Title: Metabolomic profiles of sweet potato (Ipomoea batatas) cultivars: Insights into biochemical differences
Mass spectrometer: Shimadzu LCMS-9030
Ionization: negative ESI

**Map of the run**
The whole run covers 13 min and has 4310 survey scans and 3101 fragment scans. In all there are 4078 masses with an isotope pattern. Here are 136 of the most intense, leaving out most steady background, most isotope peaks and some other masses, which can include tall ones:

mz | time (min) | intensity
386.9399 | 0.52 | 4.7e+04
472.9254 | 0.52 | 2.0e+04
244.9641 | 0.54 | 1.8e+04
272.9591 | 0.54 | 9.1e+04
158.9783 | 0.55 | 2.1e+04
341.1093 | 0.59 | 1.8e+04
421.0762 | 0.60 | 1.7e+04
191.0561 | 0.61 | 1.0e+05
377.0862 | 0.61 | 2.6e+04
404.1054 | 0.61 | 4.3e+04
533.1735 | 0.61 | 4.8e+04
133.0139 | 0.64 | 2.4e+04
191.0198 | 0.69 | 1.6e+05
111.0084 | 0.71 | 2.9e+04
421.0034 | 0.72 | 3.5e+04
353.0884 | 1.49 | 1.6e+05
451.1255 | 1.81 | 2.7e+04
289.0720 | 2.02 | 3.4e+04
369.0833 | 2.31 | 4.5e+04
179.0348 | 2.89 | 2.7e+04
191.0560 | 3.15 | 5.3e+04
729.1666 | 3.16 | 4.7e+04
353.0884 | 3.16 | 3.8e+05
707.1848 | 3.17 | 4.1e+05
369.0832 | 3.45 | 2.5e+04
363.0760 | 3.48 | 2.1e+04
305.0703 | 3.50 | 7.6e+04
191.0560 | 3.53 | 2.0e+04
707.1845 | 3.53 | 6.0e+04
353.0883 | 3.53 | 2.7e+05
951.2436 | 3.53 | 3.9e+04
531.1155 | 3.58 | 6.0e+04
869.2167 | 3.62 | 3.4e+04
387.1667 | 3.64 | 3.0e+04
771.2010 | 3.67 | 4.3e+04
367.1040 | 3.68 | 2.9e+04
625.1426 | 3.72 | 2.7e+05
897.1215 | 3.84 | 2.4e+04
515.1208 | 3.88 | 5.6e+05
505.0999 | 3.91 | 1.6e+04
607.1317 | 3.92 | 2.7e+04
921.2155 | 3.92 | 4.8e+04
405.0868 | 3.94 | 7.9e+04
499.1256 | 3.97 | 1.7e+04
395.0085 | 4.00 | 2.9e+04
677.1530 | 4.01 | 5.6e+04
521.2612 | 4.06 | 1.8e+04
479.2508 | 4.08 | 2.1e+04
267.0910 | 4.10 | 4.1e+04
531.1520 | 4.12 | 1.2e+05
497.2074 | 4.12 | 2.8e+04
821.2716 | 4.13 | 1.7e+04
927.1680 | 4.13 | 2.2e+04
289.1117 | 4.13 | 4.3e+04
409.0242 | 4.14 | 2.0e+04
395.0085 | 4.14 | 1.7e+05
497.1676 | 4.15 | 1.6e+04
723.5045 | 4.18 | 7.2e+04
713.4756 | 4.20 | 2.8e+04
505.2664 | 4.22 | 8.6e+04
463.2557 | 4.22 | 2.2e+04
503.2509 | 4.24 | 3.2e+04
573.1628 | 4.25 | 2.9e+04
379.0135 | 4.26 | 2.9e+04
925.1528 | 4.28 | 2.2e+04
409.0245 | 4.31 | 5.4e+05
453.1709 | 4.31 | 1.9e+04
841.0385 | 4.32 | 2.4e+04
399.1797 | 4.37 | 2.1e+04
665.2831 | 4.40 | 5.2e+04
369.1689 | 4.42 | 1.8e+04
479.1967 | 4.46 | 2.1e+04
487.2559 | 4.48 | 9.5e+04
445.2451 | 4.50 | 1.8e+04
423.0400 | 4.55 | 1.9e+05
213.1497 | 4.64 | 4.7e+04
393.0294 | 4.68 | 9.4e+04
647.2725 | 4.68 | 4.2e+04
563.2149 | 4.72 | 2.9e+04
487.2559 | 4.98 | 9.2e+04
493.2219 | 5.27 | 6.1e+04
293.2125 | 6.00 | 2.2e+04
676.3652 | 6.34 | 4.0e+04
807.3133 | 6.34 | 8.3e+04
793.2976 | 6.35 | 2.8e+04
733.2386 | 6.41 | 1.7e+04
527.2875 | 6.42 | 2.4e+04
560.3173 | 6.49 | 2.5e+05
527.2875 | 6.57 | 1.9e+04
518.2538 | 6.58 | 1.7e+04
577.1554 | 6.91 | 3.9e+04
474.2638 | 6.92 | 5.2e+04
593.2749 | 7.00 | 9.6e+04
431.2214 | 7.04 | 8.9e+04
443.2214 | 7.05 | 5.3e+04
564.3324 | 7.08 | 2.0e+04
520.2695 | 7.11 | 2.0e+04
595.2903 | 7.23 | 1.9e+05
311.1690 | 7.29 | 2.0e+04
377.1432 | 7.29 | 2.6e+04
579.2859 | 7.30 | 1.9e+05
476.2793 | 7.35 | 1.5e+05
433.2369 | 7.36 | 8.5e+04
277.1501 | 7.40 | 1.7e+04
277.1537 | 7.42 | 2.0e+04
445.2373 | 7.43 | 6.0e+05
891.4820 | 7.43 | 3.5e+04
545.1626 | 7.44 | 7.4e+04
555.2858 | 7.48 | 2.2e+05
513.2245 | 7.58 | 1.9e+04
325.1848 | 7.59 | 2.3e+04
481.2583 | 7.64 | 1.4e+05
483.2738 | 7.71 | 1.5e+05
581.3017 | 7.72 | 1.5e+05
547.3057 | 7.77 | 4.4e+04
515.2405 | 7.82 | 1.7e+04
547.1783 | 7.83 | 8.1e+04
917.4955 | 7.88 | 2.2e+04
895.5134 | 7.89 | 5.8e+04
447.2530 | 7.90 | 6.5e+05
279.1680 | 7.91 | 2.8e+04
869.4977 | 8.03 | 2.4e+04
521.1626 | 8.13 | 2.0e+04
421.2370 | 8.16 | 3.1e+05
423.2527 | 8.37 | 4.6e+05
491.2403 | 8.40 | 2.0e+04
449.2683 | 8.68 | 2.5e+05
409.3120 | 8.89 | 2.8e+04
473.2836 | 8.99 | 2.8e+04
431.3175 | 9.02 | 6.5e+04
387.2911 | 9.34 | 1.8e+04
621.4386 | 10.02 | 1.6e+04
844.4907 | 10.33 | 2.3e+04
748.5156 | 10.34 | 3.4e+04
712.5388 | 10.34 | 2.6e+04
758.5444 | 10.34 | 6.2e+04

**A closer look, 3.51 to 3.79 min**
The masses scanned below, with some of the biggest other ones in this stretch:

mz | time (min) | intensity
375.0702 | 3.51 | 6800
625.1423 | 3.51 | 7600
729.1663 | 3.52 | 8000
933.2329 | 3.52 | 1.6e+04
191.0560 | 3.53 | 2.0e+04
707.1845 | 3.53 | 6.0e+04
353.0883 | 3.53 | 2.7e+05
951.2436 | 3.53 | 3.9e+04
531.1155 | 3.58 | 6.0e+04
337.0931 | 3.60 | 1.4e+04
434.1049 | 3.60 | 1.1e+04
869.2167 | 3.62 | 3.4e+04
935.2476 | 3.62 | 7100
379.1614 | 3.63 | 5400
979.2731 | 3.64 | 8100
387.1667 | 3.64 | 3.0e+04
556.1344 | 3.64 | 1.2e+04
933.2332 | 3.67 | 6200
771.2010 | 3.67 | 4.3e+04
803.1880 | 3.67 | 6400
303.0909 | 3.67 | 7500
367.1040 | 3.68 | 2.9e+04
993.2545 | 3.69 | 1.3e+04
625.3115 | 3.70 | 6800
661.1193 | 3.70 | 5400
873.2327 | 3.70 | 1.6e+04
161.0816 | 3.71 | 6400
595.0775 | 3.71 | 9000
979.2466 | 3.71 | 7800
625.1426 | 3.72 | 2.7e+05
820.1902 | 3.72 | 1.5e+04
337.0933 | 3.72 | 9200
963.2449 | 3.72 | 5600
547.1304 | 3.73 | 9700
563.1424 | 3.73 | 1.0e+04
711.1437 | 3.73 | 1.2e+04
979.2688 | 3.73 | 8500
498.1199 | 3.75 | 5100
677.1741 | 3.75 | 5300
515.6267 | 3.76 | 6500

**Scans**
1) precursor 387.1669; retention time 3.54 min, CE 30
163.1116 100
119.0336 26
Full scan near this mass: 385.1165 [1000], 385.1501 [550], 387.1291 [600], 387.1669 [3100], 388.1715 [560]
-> Best ion formula, uncertain: C18H27O9-. This scan alone may not settle the call.

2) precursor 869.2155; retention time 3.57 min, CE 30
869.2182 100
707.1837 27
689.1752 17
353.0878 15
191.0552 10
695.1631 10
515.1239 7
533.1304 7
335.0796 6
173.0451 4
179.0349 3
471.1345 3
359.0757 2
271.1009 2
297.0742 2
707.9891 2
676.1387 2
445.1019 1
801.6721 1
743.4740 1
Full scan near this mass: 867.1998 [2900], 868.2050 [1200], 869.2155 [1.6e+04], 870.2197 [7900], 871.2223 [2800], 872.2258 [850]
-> C41H41O21-; most likely C41H42O21 as [M-H]-. No structure assigned.
Annotated peaks: 869.2182 precursor | 707.1837 C32H35O18- | 695.1631 C34H31O16- | 533.1304 C25H25O13- | 515.1239 C18H27O17- | 471.1345 C17H27O15- | 359.0757 C18H15O8- | 353.0878 C16H17O9- | 191.0552 C7H11O6- | 179.0349 C9H7O4- | 173.0451 C7H9O5-

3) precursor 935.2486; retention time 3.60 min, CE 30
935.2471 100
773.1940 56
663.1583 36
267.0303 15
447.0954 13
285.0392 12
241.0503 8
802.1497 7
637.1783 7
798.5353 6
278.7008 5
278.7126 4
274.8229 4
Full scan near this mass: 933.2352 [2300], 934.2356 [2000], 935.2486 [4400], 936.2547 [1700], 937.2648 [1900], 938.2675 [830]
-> Best ion formula, uncertain: C42H47O24-.
Annotated peaks: 935.2471 precursor | 773.1940 C36H37O19- | 637.1783 C29H33O16- | 285.0392 C15H9O6- | 241.0503 C14H9O4-
Candidates for C42H48O24 [M-H]-, with the chance of each: O=C(C=Cc1ccc(O)c(O)c1)OCC1OC(OC2=Cc3c(cc(O)cc3OC3OC(CO)C(O)C(O)C3O)OC2c2ccc(O)c(O)c2)C(OC2OC(CO)C(O)C(O)C2O)C(O)C1O, p=0.16 | O=C(C=Cc1ccc(O)c(O)c1)OCC1OC(OC2C(OC3=Cc4c(cc(O)cc4OC4OC(CO)C(O)C(O)C4O)OC3c3ccc(O)c(O)c3)OC(CO)C(O)C2O)C(O)C(O)C1O, p=0.08 | O=C(C=Cc1ccc(O)c(OC2OC(CO)C(O)C(O)C2O)c1)OCC1OC(OC2=Cc3c(cc(O)cc3OC3OC(CO)C(O)C(O)C3O)OC2c2ccc(O)c(O)c2)C(O)C(O)C1O, p=0.06 | something else, p=0.70

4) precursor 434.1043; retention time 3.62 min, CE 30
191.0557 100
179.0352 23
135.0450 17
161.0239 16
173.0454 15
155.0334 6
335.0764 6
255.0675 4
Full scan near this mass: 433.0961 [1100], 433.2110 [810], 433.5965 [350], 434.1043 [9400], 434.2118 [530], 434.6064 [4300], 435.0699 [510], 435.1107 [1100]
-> Reads as multiply charged ion. This ion alone may not settle the call.

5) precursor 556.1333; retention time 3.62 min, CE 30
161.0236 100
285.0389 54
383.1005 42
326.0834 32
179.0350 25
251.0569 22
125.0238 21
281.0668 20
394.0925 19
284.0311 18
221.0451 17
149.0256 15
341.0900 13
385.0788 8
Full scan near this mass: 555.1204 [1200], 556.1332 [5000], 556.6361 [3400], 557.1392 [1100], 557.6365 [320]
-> Reads as multiply charged ion. This ion alone may not settle the call.

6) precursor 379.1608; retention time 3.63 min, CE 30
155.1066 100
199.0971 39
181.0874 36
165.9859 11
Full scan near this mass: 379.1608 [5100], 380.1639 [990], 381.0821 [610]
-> The ion is C16H27O10-. This scan alone may not settle the call.
Annotated peaks: 199.0971 C10H15O4- | 181.0874 C10H13O3- | 155.1066 C9H15O2-

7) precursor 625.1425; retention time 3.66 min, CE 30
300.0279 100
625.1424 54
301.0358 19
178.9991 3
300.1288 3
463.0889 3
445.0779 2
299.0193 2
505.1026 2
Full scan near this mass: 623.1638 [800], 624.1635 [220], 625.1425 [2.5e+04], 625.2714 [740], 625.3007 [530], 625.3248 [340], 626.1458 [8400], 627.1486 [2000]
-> C27H30O17, seen as [M-H]-. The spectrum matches Quercetin 3-O-sophoroside, c1(O)cc(-c2oc3cc(O)cc(O)c3c(=O)c2OC2OC(CO)C(O)C(O)C2OC2OC(CO)C(O)C(O)C2O)ccc1O (MSI level 2). Could also be Quercetin 3-gentiobioside (O=c1c(OC2OC(COC3OC(CO)C(O)C(O)C3O)C(O)C(O)C2O)c(-c2ccc(O)c(O)c2)oc2cc(O)cc(O)c12).
Annotated peaks: 625.1424 precursor | 301.0358 C15H9O7- | 300.0279 C15H8O7-•

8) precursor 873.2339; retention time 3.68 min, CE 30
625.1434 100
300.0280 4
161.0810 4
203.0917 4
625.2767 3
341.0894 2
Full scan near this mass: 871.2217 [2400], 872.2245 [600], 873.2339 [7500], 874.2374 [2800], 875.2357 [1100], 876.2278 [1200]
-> Best ion formula, uncertain: C37H45O24-.

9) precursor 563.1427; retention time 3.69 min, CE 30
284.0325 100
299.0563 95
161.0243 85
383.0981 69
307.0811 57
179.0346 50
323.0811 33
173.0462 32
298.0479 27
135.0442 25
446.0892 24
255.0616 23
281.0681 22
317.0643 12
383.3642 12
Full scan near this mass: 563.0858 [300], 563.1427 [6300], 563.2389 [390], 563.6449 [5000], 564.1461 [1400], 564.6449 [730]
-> Reads as multiply charged ion. This ion alone may not settle the call.

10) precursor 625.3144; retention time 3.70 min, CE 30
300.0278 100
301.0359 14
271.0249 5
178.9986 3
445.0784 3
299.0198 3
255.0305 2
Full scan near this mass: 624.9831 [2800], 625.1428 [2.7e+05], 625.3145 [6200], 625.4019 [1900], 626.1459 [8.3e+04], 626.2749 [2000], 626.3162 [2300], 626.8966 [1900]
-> Formula candidates: C34H45N2O9-, score 0.50. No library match. The spectrum may be mixed.

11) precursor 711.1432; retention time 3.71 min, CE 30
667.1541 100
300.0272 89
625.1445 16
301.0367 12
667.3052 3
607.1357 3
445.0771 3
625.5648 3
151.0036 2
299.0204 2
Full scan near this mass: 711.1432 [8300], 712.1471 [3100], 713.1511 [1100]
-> C30H31O20-; most likely C30H32O20 as [M-H]-. No structure assigned.

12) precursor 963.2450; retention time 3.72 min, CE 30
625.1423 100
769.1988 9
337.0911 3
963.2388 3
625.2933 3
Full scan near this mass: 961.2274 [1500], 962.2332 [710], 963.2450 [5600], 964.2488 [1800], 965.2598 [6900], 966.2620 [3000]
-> C43H47O25-; most likely C43H48O25 as [M-H]-. No structure assigned. Likely class: Flavonoids.
Annotated peaks: 963.2388 precursor | 769.1988 C37H37O18- | 625.1423 C27H29O17-

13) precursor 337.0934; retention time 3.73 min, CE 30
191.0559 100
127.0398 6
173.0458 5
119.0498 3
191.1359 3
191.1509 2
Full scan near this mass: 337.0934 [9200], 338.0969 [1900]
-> Likely O=C(C=Cc1ccc(O)cc1)OC1CC(O)(C(=O)O)CC(O)C1O or a close isomer (C16H18O8, [M-H]-). Likely class: Organooxygen compounds.
Annotated peaks: 191.0559 C7H11O6- | 173.0458 C7H9O5- | 127.0398 C6H7O3-
Candidates for C16H18O8 [M-H]-, with the chance of each: O=C(C=Cc1ccc(O)cc1)OC1CC(O)(C(=O)O)CC(O)C1O, p=0.28 | O=C(C=Cc1ccc(O)cc1)OC1(C(=O)O)CC(O)C(O)C(O)C1, p=0.13 | 4-P-Coumaroylquinic acid, O=C(C=Cc1ccc(O)cc1)OC1C(O)CC(O)(C(=O)O)CC1O, p=0.03 | O=C(C=Cc1ccc(O)cc1)OC(=O)C1(O)CC(O)C(O)C(O)C1, p=0.03 | something else, p=0.53

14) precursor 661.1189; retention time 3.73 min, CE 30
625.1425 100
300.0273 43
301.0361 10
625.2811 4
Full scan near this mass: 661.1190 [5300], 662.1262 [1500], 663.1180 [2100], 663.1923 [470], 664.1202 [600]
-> Elutes with scan 7, and the two masses fit one molecule, C27H30O17, as [M-H]- there and [M+Cl]- here. Likely Quercetin 3-O-sophoroside, O=c1c(OC2OC(CO)C(O)C(O)C2OC2OC(CO)C(O)C(O)C2O)c(-c2ccc(O)c(O)c2)oc2cc(O)cc(O)c12 or a close isomer (C27H30O17, [M+Cl]-).
Annotated peaks: 625.1425 C27H29O17- loss of HCl | 301.0361 C15H9O7- | 300.0273 C15H8O7-•
Candidates for C27H30O17 [M+Cl]-, with the chance of each: Quercetin 3-O-sophoroside, O=c1c(OC2OC(CO)C(O)C(O)C2OC2OC(CO)C(O)C(O)C2O)c(-c2ccc(O)c(O)c2)oc2cc(O)cc(O)c12, p=0.20 | something else, p=0.80

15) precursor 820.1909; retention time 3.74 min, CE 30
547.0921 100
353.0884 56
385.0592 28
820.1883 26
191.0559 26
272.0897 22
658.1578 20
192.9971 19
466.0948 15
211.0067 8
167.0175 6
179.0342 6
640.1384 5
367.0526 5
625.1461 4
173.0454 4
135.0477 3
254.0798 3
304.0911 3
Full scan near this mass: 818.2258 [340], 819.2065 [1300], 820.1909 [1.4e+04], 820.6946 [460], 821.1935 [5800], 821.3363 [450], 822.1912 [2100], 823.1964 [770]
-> Best ion formula, uncertain: C35H38N3O18S-.
Annotated peaks: 820.1883 precursor | 640.1384 C33H26N3O9S- | 625.1461 C33H25N2O11- | 367.0526 C12H15O13- | 353.0884 C16H17O9- | 272.0897 C12H16O7-• | 211.0067 C9H7O4S- | 192.9971 C9H5O3S- | 191.0559 C7H11O6- | 179.0342 C9H7O4- | 173.0454 C7H9O5- | 167.0175 C8H7O2S-

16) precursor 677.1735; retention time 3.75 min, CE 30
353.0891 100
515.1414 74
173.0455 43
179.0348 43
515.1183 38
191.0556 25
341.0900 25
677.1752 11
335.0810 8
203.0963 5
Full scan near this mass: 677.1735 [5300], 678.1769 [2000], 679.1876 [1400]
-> C31H33O17-; most likely C31H34O17 as [M-H]-. No structure assigned.
Annotated peaks: 677.1752 precursor | 515.1414 C22H27O14- | 515.1183 C25H23O12- | 191.0556 C7H11O6- | 179.0348 C9H7O4- | 173.0455 C7H9O5-
Candidates for C31H34O17 [M-H]-, with the chance of each: O=C(C=Cc1ccc(O)c(O)c1)OC1CC(O)(C(=O)O)CC(O)C1OC(=O)C=Cc1ccc(OC2OC(CO)C(O)C(O)C2O)c(O)c1, p=0.16 | O=C(C=Cc1ccc(OC2OC(CO)C(O)C(O)C2O)c(O)c1)OC1CC(OC(=O)C=Cc2ccc(O)c(O)c2)(C(=O)O)CC(O)C1O, p=0.04 | something else, p=0.80

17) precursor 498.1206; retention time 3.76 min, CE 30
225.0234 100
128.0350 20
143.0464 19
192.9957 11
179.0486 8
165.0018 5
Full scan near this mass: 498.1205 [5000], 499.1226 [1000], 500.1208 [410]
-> Low-mass fragments fit 143.0464 C5H7N2O3-, 128.0350 C5H6NO3-. Formula candidates: C20H24N3O10S-, score 0.21. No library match.

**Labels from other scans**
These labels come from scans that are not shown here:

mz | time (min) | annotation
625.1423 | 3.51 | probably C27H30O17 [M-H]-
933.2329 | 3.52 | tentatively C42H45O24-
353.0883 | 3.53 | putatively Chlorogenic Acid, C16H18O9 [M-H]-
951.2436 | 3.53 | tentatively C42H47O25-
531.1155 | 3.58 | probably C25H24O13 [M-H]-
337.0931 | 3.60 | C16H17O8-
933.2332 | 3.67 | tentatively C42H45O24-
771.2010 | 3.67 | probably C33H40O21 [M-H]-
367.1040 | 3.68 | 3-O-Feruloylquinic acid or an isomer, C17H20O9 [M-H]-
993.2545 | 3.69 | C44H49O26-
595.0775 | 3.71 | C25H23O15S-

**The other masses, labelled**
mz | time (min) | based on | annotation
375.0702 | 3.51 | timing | probably [M+Na-2H]- of the molecule that gives 353.0883 (putatively Chlorogenic Acid)
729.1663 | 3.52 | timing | probably [2M+Na-2H]- of the molecule that gives 353.0883 (putatively Chlorogenic Acid)
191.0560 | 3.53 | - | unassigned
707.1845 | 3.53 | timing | probably [2M-H]- of the molecule that gives 353.0883 (putatively Chlorogenic Acid)
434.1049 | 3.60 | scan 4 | probably a multiply charged ion
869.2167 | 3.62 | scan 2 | probably C41H42O21 [M-H]-
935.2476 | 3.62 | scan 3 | tentatively C42H47O24-
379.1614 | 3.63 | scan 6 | probably C16H27O10-
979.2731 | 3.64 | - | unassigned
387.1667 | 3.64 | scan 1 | tentatively C18H27O9-
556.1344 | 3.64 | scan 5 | probably a multiply charged ion
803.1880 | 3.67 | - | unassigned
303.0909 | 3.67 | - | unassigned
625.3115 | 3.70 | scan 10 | unassigned
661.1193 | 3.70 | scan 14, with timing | probably [M+Cl]- of the molecule that gives 625.1426 (putatively Quercetin 3-O-sophoroside or an isomer)
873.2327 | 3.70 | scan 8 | tentatively C37H45O24-
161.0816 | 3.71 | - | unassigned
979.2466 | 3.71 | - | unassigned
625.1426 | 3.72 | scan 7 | putatively Quercetin 3-O-sophoroside or an isomer, C27H30O17 [M-H]-
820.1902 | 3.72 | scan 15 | tentatively C35H38N3O18S-
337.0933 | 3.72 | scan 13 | likely O=C(C=Cc1ccc(O)cc1)OC1CC(O)(C(=O)O)CC(O)C1O or an isomer, C16H18O8 [M-H]-
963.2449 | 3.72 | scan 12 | probably C43H48O25 [M-H]-
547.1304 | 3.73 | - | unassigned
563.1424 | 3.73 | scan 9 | probably a multiply charged ion
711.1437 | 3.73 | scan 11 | probably C30H32O20 [M-H]-
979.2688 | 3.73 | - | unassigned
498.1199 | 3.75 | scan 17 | unassigned
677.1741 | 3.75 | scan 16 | probably C31H34O17 [M-H]-
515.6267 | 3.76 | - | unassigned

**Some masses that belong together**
- At 3.53 min, 4 masses probably come from one molecule, putatively Chlorogenic Acid (C16H18O9): 353.0883 [M-H]-, 375.0702 [M+Na-2H]-, 707.1845 [2M-H]- and 729.1663 [2M+Na-2H]-.
- At 3.72 min, 2 masses probably come from one molecule, putatively Quercetin 3-O-sophoroside or an isomer (C27H30O17): 625.1426 [M-H]- and 661.1193 [M+Cl]-.